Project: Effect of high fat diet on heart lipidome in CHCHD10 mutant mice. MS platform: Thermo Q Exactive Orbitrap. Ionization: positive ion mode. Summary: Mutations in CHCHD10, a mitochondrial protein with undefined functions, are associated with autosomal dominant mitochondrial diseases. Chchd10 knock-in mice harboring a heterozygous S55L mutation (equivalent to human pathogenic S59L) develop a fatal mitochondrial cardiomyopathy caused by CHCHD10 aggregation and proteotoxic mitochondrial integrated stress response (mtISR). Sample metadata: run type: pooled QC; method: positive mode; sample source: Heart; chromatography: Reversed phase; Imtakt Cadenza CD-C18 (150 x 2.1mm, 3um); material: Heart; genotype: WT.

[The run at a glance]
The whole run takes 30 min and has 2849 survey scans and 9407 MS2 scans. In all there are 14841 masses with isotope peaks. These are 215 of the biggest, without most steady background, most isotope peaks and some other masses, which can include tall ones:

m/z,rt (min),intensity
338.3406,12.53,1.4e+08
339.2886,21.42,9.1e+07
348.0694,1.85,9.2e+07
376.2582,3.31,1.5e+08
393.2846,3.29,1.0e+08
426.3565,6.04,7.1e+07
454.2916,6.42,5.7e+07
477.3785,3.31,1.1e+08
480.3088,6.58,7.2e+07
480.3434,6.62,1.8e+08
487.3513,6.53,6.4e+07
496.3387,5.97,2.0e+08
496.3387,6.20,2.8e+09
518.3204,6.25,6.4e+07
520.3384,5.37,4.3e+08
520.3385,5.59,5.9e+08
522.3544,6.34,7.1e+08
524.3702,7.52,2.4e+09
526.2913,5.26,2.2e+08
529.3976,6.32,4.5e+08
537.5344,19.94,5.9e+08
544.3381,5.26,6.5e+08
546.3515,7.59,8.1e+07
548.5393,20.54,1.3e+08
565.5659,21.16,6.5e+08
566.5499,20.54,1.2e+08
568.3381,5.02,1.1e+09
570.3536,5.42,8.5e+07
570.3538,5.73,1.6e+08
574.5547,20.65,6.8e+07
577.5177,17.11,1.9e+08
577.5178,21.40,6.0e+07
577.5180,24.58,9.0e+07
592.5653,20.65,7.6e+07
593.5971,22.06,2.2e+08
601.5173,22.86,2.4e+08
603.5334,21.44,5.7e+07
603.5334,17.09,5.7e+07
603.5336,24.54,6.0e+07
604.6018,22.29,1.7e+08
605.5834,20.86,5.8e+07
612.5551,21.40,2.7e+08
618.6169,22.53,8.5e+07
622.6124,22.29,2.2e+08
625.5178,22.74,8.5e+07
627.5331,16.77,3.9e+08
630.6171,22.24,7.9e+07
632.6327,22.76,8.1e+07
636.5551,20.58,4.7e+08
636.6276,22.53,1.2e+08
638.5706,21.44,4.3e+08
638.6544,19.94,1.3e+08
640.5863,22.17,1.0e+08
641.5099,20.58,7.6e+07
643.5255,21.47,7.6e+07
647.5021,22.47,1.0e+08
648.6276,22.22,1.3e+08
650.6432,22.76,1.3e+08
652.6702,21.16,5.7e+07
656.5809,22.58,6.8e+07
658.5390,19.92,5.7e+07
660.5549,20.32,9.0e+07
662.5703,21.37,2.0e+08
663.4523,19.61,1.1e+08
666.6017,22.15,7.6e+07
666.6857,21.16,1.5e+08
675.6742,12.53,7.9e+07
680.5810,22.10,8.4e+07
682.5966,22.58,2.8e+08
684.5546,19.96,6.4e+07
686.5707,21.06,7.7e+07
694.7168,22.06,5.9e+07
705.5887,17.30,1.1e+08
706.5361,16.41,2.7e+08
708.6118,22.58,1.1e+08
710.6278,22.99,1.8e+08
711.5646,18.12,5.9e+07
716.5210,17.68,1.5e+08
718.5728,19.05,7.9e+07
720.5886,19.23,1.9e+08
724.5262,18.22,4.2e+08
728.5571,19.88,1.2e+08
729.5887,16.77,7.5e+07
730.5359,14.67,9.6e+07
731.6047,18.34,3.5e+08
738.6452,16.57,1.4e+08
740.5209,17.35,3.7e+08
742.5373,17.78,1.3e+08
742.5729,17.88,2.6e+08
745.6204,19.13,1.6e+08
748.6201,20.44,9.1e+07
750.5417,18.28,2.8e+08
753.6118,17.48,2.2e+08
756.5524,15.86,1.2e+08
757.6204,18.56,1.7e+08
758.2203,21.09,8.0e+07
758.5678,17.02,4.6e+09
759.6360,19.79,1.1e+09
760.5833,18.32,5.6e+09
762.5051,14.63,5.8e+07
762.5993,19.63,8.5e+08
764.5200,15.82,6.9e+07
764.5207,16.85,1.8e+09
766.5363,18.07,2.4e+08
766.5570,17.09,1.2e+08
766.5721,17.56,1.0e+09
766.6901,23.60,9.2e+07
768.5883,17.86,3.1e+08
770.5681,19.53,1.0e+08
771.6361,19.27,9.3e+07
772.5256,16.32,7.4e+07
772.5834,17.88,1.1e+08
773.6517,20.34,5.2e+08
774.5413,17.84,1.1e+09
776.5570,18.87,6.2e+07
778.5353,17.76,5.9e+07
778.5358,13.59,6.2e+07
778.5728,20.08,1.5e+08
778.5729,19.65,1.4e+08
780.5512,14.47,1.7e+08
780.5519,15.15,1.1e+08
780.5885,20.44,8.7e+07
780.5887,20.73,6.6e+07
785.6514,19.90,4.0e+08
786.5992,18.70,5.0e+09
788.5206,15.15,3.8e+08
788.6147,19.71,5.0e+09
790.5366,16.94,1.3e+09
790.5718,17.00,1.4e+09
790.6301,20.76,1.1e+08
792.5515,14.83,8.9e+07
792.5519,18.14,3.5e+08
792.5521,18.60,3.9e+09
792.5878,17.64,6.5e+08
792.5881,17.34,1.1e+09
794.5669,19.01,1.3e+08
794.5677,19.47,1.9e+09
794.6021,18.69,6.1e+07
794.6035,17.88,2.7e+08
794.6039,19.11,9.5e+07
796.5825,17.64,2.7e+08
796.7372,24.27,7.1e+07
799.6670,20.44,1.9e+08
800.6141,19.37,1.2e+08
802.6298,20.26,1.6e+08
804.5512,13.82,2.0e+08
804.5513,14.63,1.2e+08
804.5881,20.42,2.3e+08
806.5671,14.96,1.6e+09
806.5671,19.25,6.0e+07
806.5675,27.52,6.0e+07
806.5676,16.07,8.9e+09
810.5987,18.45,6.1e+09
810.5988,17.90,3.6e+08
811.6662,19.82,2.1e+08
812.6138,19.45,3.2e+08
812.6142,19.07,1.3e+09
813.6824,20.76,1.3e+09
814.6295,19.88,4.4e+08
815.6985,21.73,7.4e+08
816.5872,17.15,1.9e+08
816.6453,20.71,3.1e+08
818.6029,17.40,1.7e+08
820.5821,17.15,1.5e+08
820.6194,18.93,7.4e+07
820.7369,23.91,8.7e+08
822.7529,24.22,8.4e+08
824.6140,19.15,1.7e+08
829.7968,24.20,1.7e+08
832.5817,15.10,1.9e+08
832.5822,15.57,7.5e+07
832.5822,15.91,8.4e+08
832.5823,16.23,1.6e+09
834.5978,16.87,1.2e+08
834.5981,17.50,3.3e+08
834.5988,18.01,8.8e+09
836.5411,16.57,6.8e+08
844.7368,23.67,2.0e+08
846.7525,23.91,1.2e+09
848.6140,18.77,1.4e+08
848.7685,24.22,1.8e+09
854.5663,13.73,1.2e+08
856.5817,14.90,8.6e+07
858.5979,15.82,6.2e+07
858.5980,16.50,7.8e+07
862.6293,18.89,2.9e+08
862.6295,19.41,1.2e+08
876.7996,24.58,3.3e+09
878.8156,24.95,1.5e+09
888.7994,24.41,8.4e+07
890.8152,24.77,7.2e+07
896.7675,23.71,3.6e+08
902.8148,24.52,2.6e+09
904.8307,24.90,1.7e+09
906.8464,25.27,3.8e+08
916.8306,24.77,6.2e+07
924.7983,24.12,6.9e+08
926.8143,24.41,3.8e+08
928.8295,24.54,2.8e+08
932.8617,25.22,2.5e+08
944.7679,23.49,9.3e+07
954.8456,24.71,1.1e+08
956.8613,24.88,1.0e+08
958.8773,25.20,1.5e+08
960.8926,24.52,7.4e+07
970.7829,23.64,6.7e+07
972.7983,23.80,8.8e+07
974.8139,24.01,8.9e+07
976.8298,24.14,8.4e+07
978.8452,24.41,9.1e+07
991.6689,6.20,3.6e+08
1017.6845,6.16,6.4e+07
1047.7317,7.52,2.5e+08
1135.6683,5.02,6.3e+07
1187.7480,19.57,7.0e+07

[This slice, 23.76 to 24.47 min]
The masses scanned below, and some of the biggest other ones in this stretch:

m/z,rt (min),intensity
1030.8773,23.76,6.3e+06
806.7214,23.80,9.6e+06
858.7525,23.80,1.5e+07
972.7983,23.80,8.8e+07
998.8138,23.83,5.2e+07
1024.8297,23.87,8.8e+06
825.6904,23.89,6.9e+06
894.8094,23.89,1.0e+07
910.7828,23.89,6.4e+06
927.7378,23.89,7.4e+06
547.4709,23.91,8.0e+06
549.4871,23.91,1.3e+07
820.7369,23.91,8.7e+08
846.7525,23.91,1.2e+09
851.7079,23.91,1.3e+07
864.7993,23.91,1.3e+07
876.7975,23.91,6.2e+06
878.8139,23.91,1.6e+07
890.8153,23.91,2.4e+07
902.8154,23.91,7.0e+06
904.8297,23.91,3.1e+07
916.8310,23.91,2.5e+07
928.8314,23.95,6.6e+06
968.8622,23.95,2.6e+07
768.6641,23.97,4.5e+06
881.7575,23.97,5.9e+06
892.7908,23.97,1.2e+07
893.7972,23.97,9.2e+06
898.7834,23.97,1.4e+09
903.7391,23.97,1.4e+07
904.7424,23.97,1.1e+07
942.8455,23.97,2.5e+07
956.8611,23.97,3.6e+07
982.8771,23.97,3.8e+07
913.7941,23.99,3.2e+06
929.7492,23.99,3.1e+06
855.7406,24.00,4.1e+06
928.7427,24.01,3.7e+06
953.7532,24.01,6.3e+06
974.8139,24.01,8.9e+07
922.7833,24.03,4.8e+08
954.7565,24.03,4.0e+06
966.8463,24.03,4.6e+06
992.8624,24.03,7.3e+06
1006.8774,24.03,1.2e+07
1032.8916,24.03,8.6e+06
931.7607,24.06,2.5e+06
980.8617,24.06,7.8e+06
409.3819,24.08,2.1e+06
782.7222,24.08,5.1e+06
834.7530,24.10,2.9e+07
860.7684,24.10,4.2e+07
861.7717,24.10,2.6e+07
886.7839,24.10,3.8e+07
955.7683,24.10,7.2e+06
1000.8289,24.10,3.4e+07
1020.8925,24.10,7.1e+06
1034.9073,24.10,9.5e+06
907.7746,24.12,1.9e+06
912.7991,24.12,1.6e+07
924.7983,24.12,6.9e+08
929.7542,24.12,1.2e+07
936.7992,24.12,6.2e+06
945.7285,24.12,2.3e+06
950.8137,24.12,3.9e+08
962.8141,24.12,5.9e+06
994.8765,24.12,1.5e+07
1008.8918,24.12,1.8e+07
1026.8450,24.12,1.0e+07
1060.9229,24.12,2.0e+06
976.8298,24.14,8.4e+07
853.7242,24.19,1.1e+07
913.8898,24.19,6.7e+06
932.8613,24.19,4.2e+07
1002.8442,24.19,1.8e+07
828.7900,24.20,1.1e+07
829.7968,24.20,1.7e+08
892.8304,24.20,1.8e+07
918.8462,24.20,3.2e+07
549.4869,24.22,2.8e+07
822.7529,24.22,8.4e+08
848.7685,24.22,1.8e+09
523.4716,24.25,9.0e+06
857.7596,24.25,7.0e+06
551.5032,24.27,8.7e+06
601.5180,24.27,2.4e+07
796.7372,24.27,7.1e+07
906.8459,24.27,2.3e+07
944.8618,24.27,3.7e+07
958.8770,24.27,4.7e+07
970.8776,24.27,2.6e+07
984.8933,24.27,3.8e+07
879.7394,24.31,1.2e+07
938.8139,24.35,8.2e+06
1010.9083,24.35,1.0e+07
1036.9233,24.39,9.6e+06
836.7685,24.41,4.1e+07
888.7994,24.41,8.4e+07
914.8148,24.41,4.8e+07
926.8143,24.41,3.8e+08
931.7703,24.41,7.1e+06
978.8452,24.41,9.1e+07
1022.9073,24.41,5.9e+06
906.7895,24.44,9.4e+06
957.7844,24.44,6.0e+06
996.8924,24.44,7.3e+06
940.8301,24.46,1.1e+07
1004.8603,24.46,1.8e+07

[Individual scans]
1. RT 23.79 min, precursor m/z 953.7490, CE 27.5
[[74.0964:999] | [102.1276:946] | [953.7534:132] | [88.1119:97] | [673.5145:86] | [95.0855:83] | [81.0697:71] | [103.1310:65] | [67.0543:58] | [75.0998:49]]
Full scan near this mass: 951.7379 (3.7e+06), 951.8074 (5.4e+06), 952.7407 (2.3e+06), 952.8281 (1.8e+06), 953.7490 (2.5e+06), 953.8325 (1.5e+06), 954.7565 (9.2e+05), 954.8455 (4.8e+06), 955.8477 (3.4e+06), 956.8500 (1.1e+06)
By mass alone: 102.1276 C6H16N+, 95.0855 C7H11+, 88.1119 C5H14N+, 81.0697 C6H9+, 74.0964 C4H12N+, 67.0543 C5H7+. No formula scored well. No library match.

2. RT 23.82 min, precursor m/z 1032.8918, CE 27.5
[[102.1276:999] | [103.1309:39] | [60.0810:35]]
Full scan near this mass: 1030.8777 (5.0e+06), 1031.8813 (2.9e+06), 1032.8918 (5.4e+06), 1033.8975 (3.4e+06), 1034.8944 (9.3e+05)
Tentative composition C67H118NO6+. (p = 0.81)

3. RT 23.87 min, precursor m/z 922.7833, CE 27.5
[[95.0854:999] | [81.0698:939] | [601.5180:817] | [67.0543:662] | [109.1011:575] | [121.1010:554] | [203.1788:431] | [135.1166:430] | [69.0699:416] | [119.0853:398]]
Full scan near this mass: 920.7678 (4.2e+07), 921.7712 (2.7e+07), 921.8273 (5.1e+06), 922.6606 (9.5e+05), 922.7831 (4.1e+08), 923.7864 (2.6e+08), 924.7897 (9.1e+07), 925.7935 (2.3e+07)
[M+NH4]+ of TG 56:7, C59H100O6 (rule-based lipid annotation). Only the total of carbons and double bonds is known.
Peaks:
  67.0543 C5H7+
  69.0699 C5H9+
  81.0698 C6H9+
  95.0854 C7H11+
  109.1011 C8H13+
  119.0853 C9H11+
  121.1010 C9H13+
  135.1166 C10H15+
  203.1788 C15H23+
  601.5180 C39H69O4+

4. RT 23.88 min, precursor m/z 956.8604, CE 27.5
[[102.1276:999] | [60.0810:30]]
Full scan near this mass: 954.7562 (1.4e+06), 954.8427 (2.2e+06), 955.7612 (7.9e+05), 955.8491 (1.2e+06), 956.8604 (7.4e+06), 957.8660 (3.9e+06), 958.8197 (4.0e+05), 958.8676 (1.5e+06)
Tentative composition C61H114NO6+. A better scan would help confirm this. (p = 0.87)

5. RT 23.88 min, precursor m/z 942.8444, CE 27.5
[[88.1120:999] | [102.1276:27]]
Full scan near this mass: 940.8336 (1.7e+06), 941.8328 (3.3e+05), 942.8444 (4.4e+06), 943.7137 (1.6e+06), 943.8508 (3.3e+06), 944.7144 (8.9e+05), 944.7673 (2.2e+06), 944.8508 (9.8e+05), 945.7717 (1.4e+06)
Tentative composition C60H112NO6+. (p = 0.83)

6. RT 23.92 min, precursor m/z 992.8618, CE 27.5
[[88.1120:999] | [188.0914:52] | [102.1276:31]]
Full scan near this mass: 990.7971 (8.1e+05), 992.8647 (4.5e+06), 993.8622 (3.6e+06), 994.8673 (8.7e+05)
Tentative composition C64H114NO6+. (p = 0.61).
Peaks:
  188.0914 C8H14NO4+

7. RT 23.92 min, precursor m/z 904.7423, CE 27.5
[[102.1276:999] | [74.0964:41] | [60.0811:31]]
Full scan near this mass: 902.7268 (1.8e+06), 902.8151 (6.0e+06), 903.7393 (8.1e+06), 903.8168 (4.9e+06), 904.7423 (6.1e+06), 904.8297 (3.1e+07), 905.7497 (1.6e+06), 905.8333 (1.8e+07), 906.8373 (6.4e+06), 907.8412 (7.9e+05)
Tentative composition C57H100NaO6+. The selected precursor is its M+1 isotope peak. The spectrum may be mixed.

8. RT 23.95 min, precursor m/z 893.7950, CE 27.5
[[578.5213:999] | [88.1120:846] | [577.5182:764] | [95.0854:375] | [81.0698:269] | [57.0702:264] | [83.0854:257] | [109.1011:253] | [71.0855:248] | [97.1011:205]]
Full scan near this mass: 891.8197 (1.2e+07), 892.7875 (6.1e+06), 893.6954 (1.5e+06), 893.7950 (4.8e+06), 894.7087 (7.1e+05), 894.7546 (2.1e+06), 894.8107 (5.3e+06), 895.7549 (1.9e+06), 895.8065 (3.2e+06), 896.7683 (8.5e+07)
By mass alone: 109.1011 C8H13+, 97.1011 C7H13+, 95.0854 C7H11+, 88.1120 C5H14N+, 83.0854 C6H11+, 81.0698 C6H9+, 71.0855 C5H11+, 57.0702 C4H9+. No formula scored well. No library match.

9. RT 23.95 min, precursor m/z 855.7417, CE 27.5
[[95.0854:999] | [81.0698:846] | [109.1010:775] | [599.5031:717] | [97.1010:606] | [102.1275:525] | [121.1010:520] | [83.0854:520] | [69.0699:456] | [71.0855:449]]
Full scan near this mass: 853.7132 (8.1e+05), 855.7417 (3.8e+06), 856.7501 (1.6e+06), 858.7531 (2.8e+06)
C55H99O6+; most likely C55H98O6 as [M+H]+. No structure assigned. (p = 0.91).
Peaks:
  69.0699 C5H9+
  71.0855 C5H11+
  81.0698 C6H9+
  83.0854 C6H11+
  95.0854 C7H11+
  97.1010 C7H13+
  109.1010 C8H13+
  121.1010 C9H13+
  599.5031 C39H67O4+

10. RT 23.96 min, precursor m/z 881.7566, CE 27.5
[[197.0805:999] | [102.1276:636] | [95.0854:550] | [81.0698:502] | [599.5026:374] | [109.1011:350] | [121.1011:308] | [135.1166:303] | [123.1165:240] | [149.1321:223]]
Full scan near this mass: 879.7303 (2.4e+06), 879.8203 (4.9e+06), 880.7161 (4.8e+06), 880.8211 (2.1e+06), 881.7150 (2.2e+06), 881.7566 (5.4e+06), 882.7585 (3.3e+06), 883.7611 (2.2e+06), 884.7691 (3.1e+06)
C57H101O6+; most likely C57H100O6 as [M+H]+. No structure assigned. (p = 0.87).
Peaks:
  81.0698 C6H9+
  95.0854 C7H11+
  109.1011 C8H13+
  121.1011 C9H13+
  123.1165 C9H15+
  135.1166 C10H15+
  149.1321 C11H17+
  197.0805 C10H13O4+
  599.5026 C39H67O4+

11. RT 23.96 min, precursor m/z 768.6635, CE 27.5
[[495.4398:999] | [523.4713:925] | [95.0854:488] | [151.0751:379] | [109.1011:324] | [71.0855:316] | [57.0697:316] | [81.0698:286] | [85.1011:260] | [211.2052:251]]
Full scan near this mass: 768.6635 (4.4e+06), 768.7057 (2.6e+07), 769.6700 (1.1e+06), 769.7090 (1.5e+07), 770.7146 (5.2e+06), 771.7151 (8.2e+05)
By mass alone: 109.1011 C8H13+, 95.0854 C7H11+, 85.1011 C6H13+, 81.0698 C6H9+, 71.0855 C5H11+, 57.0697 C4H9+. No formula scored well. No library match. The spectrum may be mixed.

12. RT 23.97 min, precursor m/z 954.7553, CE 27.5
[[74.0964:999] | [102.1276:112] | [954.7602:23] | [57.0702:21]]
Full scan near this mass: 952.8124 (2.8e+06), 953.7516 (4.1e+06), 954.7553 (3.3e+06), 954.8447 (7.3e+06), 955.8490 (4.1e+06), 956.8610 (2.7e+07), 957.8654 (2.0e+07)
Tentative composition C61H102NaO6+. The selected precursor is its M+1 isotope peak. The spectrum may be mixed.

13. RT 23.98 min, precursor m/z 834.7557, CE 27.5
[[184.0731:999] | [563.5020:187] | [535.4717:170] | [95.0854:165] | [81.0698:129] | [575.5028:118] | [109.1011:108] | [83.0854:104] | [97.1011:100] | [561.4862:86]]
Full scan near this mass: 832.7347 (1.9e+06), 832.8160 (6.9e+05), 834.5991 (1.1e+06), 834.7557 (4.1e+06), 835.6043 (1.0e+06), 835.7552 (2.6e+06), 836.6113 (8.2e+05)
By mass alone: 109.1011 C8H13+, 97.1011 C7H13+, 95.0854 C7H11+, 83.0854 C6H11+, 81.0698 C6H9+. No formula scored well. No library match.

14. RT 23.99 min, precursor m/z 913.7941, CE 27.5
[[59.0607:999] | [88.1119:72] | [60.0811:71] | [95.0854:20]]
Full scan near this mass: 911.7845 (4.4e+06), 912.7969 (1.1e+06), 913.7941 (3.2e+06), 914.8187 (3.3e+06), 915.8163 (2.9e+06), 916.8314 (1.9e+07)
The ion is C57H105N2O6+. This ion alone may not settle the call. (p = 0.98).
Peaks:
  59.0607 C2H7N2+
  60.0811 C3H10N+
  88.1119 C5H14N+

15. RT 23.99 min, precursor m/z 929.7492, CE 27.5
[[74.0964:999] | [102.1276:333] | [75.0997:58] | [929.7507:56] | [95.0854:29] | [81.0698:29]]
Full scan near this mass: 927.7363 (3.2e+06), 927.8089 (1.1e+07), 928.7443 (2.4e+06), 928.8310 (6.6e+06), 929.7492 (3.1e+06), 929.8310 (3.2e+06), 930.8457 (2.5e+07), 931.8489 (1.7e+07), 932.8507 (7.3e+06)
By mass alone: 102.1276 C6H16N+, 74.0964 C4H12N+. No formula scored well. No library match. The spectrum may be mixed.

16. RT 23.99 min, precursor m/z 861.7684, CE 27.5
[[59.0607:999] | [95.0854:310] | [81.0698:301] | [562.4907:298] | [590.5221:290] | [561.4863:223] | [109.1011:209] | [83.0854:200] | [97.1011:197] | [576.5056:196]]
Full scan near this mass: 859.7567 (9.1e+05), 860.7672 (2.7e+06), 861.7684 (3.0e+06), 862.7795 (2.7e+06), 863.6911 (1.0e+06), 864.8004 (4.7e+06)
The ion is C54H102NO6+. (p = 0.96) Class: Glycerolipids. The selected precursor is its M+1 isotope peak.

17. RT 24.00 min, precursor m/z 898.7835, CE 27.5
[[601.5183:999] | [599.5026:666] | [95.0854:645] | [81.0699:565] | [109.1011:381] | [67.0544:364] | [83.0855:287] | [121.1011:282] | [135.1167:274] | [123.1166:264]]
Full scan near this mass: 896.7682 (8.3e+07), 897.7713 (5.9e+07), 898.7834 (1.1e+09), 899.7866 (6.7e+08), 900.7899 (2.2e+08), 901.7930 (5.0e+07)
Comes out with scan 10, and together they fit one molecule, C57H100O6, as [M+H]+ there and [M+NH4]+ here. triacylglycerol; TG 54:5; C57H100O6; [M+NH4]+.
Peaks:
  67.0544 C5H7+
  81.0699 C6H9+
  83.0855 C6H11+
  95.0854 C7H11+
  109.1011 C8H13+
  121.1011 C9H13+
  123.1166 C9H15+
  135.1167 C10H15+
  599.5026 C39H67O4+
  601.5183 C39H69O4+

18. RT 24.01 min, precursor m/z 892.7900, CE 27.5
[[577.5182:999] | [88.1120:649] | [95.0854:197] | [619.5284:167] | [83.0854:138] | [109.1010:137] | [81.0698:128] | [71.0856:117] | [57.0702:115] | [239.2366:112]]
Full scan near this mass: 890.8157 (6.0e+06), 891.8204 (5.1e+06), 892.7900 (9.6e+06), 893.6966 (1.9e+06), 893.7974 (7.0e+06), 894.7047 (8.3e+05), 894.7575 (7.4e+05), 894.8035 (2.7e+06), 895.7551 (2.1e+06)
By mass alone: 109.1010 C8H13+, 95.0854 C7H11+, 88.1120 C5H14N+, 83.0854 C6H11+, 81.0698 C6H9+, 71.0856 C5H11+, 57.0702 C4H9+. No formula scored well. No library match.

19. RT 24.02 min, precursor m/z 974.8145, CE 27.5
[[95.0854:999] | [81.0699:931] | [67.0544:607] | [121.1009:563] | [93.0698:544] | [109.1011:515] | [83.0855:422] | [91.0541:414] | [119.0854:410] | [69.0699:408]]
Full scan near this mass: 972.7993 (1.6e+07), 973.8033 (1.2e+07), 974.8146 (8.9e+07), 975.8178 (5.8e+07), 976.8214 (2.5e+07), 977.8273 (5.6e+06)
Tentative composition C63H108NO6+.
Peaks:
  67.0544 C5H7+
  69.0699 C5H9+
  81.0699 C6H9+
  83.0855 C6H11+
  91.0541 C7H7+
  93.0698 C7H9+
  95.0854 C7H11+
  109.1011 C8H13+
  119.0854 C9H11+
  121.1009 C9H13+

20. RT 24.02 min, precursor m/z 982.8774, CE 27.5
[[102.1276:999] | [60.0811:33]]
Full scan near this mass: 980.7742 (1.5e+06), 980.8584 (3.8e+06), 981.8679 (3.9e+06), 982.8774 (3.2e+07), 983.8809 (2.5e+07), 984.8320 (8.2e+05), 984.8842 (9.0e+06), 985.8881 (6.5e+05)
Tentative composition C63H116NO6+. (p = 0.86) Class: Glycerolipids.

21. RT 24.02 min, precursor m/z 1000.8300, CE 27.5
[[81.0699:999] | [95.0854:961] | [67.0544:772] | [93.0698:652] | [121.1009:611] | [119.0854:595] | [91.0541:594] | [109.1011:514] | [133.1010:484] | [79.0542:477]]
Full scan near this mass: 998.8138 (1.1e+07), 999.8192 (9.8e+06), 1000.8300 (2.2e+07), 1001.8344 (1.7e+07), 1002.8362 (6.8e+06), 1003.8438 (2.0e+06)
The ion is C65H110NO6+. (p = 0.98). Class: Glycerolipids.
Peaks:
  67.0544 C5H7+
  79.0542 C6H7+
  81.0699 C6H9+
  91.0541 C7H7+
  93.0698 C7H9+
  95.0854 C7H11+
  109.1011 C8H13+
  119.0854 C9H11+
  121.1009 C9H13+
  133.1010 C10H13+

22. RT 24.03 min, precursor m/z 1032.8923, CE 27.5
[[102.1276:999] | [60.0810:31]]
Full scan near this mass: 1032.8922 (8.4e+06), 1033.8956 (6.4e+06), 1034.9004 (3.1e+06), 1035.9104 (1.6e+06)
Tentative composition C67H118NO6+. (p = 0.56)

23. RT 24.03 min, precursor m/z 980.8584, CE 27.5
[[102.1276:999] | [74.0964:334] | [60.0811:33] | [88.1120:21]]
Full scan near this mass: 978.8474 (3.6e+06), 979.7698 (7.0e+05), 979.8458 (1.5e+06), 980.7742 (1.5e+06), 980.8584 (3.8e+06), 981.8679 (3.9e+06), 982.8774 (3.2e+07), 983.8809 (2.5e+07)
Tentative composition C63H114NO6+. (p = 0.81)

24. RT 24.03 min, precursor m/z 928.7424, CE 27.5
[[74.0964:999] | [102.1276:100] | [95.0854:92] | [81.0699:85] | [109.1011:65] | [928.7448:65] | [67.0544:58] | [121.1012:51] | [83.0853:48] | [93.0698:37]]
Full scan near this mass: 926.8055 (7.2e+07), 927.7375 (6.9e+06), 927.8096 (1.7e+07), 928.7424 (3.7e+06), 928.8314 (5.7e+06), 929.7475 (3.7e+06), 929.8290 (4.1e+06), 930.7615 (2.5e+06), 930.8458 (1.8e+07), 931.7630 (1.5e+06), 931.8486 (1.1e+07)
By mass alone: 121.1012 C9H13+, 109.1011 C8H13+, 102.1276 C6H16N+, 95.0854 C7H11+, 81.0699 C6H9+, 74.0964 C4H12N+, 67.0544 C5H7+. No formula scored well. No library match. The spectrum may be mixed.

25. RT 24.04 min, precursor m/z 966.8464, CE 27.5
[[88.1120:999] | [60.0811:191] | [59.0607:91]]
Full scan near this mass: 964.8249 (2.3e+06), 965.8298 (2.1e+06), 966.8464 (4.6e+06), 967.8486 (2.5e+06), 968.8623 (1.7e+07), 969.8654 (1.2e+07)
By mass alone: 88.1120 C5H14N+, 60.0811 C3H10N+, 59.0607 C2H7N2+. No formula scored well. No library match.

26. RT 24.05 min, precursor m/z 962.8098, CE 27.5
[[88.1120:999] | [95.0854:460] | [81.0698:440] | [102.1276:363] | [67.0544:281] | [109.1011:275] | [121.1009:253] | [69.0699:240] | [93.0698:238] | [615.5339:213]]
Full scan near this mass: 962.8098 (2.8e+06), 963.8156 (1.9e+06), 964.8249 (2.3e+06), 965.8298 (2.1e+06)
By mass alone: 121.1009 C9H13+, 109.1011 C8H13+, 102.1276 C6H16N+, 95.0854 C7H11+, 93.0698 C7H9+, 88.1120 C5H14N+, 81.0698 C6H9+, 69.0699 C5H9+, 67.0544 C5H7+. No formula scored well. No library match.

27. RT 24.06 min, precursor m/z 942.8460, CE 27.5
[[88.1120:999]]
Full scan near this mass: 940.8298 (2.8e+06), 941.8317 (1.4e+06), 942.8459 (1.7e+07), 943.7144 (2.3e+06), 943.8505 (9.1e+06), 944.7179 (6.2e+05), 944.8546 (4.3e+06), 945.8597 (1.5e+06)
Tentative composition C60H112NO6+. (p = 0.84) Class: Glycerolipids.

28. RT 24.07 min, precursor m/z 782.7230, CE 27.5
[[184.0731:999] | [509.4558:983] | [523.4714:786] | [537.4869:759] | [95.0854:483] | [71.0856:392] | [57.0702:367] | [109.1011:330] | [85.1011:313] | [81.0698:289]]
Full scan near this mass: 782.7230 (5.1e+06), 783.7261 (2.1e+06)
triacylglycerol; TG 45:0; C48H92O6; [M+NH4]+.
Peaks:
  57.0702 C4H9+
  71.0856 C5H11+
  81.0698 C6H9+
  85.1011 C6H13+
  95.0854 C7H11+
  109.1011 C8H13+
  509.4558 C32H61O4+
  523.4714 C33H63O4+
  537.4869 C34H65O4+

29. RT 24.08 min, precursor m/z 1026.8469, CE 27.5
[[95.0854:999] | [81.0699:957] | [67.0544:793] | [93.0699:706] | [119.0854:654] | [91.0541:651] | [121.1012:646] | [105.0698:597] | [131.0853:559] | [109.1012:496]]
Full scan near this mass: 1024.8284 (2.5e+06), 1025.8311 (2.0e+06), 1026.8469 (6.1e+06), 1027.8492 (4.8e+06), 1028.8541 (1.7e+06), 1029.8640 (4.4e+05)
By mass alone: 131.0853 C10H11+, 121.1012 C9H13+, 119.0854 C9H11+, 109.1012 C8H13+, 105.0698 C8H9+, 95.0854 C7H11+, 93.0699 C7H9+, 91.0541 C7H7+, 81.0699 C6H9+, 67.0544 C5H7+. No formula scored well. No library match.

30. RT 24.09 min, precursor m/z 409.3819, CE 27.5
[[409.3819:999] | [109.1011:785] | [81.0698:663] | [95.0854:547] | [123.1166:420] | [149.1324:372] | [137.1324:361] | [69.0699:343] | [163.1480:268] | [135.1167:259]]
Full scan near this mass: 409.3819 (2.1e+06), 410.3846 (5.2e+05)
Tentative composition C30H49+. The call may need more than this one scan. (p = 0.63).
Peaks:
  69.0699 C5H9+
  81.0698 C6H9+
  95.0854 C7H11+
  109.1011 C8H13+
  123.1166 C9H15+
  135.1167 C10H15+
  137.1324 C10H17+
  149.1324 C11H17+
  163.1480 C12H19+
  409.3819 C30H49+ (precursor)

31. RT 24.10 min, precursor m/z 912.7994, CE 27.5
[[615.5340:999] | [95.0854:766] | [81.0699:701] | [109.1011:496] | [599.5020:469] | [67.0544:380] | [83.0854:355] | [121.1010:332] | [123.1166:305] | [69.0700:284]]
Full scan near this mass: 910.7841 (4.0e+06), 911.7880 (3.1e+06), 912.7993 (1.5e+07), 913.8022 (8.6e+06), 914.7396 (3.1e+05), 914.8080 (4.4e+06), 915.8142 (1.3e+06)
triacylglycerol; TG 55:5; C58H102O6; [M+NH4]+.
Peaks:
  67.0544 C5H7+
  69.0700 C5H9+
  81.0699 C6H9+
  83.0854 C6H11+
  95.0854 C7H11+
  109.1011 C8H13+
  121.1010 C9H13+
  123.1166 C9H15+
  599.5020 C39H67O4+
  615.5340 C40H71O4+

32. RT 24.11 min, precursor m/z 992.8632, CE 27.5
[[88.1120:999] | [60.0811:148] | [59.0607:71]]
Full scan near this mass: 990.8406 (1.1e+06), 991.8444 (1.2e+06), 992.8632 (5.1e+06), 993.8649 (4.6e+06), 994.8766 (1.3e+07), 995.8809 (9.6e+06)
Tentative composition C64H114NO6+. (p = 0.61)

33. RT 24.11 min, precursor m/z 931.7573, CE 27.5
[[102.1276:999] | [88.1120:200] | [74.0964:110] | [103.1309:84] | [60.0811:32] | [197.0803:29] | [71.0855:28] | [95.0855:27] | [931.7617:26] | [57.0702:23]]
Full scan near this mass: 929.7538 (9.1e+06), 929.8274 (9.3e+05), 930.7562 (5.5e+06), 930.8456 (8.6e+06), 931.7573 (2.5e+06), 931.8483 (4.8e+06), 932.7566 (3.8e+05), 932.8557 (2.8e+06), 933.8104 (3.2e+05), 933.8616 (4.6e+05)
By mass alone: 102.1276 C6H16N+, 88.1120 C5H14N+, 74.0964 C4H12N+. No formula scored well. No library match. The spectrum may be mixed.

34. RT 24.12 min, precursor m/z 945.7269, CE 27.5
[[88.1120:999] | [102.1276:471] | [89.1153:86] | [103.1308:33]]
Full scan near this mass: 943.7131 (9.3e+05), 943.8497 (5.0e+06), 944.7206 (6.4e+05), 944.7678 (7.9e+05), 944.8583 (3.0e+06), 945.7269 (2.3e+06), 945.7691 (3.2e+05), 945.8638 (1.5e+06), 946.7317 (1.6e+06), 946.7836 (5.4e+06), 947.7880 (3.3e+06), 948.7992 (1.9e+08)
Tentative composition C59H102KO6+. This ion alone may not settle the call. Much of the strong signal is not assigned to this ion.

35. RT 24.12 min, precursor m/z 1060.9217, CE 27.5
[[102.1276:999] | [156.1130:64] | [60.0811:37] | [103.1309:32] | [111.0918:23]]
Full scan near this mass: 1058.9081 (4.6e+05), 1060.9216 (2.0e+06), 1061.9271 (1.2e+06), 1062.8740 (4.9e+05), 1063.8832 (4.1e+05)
By mass alone: 156.1130 C7H14N3O+, 102.1276 C6H16N+. No formula scored well. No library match.

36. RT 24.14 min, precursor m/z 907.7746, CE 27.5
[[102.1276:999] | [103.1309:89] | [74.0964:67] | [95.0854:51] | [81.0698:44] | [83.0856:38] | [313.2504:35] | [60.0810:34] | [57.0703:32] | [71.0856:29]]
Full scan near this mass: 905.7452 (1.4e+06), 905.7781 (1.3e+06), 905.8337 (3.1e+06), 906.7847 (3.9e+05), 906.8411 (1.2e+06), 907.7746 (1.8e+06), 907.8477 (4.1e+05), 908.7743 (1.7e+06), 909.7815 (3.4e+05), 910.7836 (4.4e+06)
By mass alone: 102.1276 C6H16N+, 95.0854 C7H11+, 74.0964 C4H12N+. No formula scored well. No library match.

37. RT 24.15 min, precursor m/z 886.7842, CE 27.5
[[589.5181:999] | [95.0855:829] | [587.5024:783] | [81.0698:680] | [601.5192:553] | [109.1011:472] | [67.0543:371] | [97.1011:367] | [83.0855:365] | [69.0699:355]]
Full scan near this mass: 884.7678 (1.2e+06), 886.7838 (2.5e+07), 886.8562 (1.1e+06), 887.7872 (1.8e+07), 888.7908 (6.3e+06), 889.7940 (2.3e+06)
The ion is C56H104NO6+. (p = 1.00). Class: Glycerolipids.
Peaks:
  67.0543 C5H7+
  69.0699 C5H9+
  81.0698 C6H9+
  83.0855 C6H11+
  95.0855 C7H11+
  97.1011 C7H13+
  109.1011 C8H13+
  587.5024 C38H67O4+
  589.5181 C38H69O4+
  601.5192 C39H69O4+

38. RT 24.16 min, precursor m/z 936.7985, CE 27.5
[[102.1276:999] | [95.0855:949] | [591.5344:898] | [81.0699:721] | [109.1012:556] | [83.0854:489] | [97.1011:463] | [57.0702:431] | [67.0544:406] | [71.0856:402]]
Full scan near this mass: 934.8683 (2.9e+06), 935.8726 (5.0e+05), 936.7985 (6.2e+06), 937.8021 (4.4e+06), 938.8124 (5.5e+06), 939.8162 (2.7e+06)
The ion is C60H106NO6+. (p = 0.99). Class: Glycerolipids.
Peaks:
  57.0702 C4H9+
  67.0544 C5H7+
  71.0856 C5H11+
  81.0699 C6H9+
  83.0854 C6H11+
  95.0855 C7H11+
  97.1011 C7H13+
  109.1012 C8H13+
  591.5344 C38H71O4+

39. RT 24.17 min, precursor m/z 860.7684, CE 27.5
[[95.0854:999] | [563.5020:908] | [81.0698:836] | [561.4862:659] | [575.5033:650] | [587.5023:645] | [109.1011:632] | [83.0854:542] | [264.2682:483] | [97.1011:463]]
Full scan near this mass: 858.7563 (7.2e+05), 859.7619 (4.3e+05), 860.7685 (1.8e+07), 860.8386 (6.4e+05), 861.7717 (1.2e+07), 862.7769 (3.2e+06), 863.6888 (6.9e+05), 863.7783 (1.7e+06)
The ion is C54H102NO6+. (p = 1.00). Class: Glycerolipids.
Peaks:
  81.0698 C6H9+
  83.0854 C6H11+
  95.0854 C7H11+
  97.1011 C7H13+
  109.1011 C8H13+
  264.2682 C18H34N+
  561.4862 C36H65O4+
  563.5020 C36H67O4+
  575.5033 C37H67O4+
  587.5023 C38H67O4+

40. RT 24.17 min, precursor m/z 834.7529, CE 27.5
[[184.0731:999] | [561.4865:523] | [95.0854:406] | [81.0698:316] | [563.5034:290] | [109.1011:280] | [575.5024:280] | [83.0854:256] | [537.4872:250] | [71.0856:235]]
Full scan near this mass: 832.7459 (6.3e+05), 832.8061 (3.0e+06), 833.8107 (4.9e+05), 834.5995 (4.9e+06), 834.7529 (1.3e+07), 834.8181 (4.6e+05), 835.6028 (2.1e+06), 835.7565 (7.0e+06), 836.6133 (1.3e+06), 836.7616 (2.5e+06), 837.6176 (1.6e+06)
[M+NH4]+ of TG 49:2, C52H96O6 (rule-based lipid annotation). Only the total of carbons and double bonds is known.
Peaks:
  71.0856 C5H11+
  81.0698 C6H9+
  83.0854 C6H11+
  95.0854 C7H11+
  109.1011 C8H13+
  537.4872 C34H65O4+
  561.4865 C36H65O4+
  563.5034 C36H67O4+
  575.5024 C37H67O4+

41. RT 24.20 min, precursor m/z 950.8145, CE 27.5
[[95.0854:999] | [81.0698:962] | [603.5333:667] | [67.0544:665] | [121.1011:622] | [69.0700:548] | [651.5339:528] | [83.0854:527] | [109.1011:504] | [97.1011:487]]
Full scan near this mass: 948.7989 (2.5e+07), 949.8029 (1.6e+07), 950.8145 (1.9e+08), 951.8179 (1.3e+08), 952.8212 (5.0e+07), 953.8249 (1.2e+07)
Lipid: TG 58:7 (C61H104O6, [M+NH4]+). Sum composition; the individual chains are not resolved.
Peaks:
  67.0544 C5H7+
  69.0700 C5H9+
  81.0698 C6H9+
  83.0854 C6H11+
  95.0854 C7H11+
  97.1011 C7H13+
  109.1011 C8H13+
  121.1011 C9H13+
  603.5333 C39H71O4+
  651.5339 C43H71O4+

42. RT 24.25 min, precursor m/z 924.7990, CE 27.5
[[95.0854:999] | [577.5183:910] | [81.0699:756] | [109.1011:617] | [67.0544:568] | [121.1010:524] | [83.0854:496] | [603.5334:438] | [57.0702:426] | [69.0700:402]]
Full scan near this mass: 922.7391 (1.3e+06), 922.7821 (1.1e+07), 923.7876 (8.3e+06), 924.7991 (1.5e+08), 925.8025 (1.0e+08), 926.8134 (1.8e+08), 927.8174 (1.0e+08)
Elutes with scan 34, and together they fit one molecule, C59H102O6, as [M+K]+ there and [M+NH4]+ here. [M+NH4]+ of TG 56:6, C59H102O6 (rule-based lipid annotation).
Peaks:
  57.0702 C4H9+
  67.0544 C5H7+
  69.0700 C5H9+
  81.0699 C6H9+
  83.0854 C6H11+
  95.0854 C7H11+
  109.1011 C8H13+
  121.1010 C9H13+
  577.5183 C37H69O4+
  603.5334 C39H71O4+

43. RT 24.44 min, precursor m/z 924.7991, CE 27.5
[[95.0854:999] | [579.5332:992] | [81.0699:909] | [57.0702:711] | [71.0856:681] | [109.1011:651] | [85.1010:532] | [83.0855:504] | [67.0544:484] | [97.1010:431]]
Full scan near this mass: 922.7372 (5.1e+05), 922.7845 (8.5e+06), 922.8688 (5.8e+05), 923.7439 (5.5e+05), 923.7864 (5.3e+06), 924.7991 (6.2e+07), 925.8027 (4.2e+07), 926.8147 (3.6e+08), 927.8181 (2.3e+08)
This mass peaks at the same time as that of scan 34, and the two masses fit one molecule, C59H102O6, as [M+K]+ there and [M+NH4]+ here. That would make the ion C59H106NO6+.
Peaks:
  57.0702 C4H9+
  67.0544 C5H7+
  71.0856 C5H11+
  81.0699 C6H9+
  83.0855 C6H11+
  85.1010 C6H13+
  95.0854 C7H11+
  97.1010 C7H13+
  109.1011 C8H13+
  579.5332 C37H71O4+

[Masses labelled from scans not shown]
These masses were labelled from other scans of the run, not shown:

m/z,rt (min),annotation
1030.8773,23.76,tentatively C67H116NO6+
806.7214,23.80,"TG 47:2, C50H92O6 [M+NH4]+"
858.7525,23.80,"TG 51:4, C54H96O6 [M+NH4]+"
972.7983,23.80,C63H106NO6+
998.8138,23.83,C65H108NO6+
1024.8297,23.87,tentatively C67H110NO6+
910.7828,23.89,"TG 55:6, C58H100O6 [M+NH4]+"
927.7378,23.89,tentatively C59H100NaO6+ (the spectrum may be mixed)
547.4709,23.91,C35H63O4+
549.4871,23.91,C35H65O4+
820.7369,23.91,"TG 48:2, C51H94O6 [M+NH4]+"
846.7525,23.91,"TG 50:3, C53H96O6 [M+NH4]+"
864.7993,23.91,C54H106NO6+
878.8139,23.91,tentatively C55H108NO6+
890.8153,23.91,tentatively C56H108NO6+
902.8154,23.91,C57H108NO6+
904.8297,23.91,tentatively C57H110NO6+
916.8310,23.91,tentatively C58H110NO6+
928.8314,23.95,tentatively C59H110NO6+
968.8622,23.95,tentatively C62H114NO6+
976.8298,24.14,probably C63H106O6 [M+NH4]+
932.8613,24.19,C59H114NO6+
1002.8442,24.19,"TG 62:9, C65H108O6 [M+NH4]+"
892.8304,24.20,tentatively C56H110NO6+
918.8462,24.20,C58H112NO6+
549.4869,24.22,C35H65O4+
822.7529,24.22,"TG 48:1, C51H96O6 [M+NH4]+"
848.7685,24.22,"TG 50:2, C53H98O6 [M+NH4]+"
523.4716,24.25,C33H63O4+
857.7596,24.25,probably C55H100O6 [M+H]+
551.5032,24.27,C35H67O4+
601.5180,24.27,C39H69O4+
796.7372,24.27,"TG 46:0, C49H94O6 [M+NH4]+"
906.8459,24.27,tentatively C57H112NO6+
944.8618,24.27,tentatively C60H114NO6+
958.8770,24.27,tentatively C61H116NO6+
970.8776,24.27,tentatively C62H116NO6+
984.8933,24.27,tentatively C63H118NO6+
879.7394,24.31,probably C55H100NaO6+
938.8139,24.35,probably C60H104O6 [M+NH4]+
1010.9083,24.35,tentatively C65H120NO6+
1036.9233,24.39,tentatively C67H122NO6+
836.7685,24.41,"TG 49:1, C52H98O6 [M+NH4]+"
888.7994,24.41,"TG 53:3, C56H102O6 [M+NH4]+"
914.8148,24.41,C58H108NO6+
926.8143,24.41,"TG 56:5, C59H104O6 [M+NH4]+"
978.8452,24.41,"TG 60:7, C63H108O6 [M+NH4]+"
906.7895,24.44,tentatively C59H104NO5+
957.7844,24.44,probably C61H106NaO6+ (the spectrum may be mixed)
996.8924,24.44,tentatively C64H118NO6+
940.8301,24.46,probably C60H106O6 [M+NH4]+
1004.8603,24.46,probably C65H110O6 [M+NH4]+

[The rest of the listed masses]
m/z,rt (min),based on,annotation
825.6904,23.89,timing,probably [M+Na]+ of the molecule that gives 820.7369 (TG 48:2)
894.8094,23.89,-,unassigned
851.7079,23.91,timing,probably [M+Na]+ of the molecule that gives 846.7525 (TG 50:3)
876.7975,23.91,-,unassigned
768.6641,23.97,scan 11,unassigned
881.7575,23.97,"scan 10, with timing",probably [M+H]+ of the molecule that gives 898.7834 (TG 54:5)
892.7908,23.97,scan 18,unassigned
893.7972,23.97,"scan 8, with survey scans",probably an isotope peak of 892.7908
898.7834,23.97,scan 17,"TG 54:5, C57H100O6 [M+NH4]+"
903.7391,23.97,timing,probably [M+Na]+ of the molecule that gives 898.7834 (TG 54:5)
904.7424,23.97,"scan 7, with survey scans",probably an isotope peak of 903.7391
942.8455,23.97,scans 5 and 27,tentatively C60H112NO6+
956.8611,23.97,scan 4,tentatively C61H114NO6+
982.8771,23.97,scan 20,tentatively C63H116NO6+
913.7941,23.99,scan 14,probably C57H105N2O6+
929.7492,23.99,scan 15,unassigned
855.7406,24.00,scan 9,probably C55H98O6 [M+H]+
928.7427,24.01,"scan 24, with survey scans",probably an isotope peak of 927.7393
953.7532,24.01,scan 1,unassigned
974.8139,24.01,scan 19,tentatively C63H108NO6+
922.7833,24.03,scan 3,"TG 56:7, C59H100O6 [M+NH4]+"
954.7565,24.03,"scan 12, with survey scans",probably an isotope peak of 953.7532
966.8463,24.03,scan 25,unassigned
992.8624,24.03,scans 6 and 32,tentatively C64H114NO6+
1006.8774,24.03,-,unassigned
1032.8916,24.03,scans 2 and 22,tentatively C67H118NO6+
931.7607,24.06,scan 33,unassigned
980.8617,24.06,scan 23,tentatively C63H114NO6+
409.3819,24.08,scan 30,tentatively C30H49+
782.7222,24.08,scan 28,"TG 45:0, C48H92O6 [M+NH4]+"
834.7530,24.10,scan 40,"TG 49:2, C52H96O6 [M+NH4]+"
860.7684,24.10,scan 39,C54H102NO6+
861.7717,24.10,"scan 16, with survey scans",probably an isotope peak of 860.7684
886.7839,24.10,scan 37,C56H104NO6+
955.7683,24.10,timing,probably [M+Na]+ of the molecule that gives 950.8137 (TG 58:7)
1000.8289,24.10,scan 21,C65H110NO6+
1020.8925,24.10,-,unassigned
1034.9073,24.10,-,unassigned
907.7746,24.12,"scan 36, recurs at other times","unassigned (perhaps background, or a peak's tail)"
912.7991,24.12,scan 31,"TG 55:5, C58H102O6 [M+NH4]+"
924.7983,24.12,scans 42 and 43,"TG 56:6, C59H102O6 [M+NH4]+"
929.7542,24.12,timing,probably [M+Na]+ of the molecule that gives 924.7983 (TG 56:6)
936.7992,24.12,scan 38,C60H106NO6+
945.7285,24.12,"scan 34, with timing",probably [M+K]+ of the molecule that gives 924.7983 (TG 56:6)
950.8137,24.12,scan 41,"TG 58:7, C61H104O6 [M+NH4]+"
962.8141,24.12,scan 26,unassigned
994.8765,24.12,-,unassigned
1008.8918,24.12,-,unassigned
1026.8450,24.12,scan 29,unassigned
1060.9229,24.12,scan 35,unassigned
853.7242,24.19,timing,probably [M+Na]+ of the molecule that gives 848.7685 (TG 50:2)
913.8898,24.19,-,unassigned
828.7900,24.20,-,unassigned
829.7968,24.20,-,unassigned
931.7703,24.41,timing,probably [M+Na]+ of the molecule that gives 926.8143 (TG 56:5)
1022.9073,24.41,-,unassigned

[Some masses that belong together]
- At 23.91 min, 2 masses probably come from one molecule, TG 50:3 (C53H96O6): 846.7525 [M+NH4]+ and 851.7079 [M+Na]+.
- At 23.91 min, 2 masses probably come from one molecule, TG 48:2 (C51H94O6): 820.7369 [M+NH4]+ and 825.6904 [M+Na]+.
- At 23.97 min, 3 masses probably come from one molecule, TG 54:5 (C57H100O6): 898.7834 [M+NH4]+, 881.7575 [M+H]+ and 903.7391 [M+Na]+.
- At 24.12 min, 3 masses probably come from one molecule, TG 56:6 (C59H102O6): 924.7983 [M+NH4]+, 929.7542 [M+Na]+ and 945.7285 [M+K]+.
- At 24.12 min, 2 masses probably come from one molecule, TG 58:7 (C61H104O6): 950.8137 [M+NH4]+ and 955.7683 [M+Na]+.
- At 24.22 min, 2 masses probably come from one molecule, TG 50:2 (C53H98O6): 848.7685 [M+NH4]+ and 853.7242 [M+Na]+.
- At 24.41 min, 2 masses probably come from one molecule, TG 56:5 (C59H104O6): 926.8143 [M+NH4]+ and 931.7703 [M+Na]+.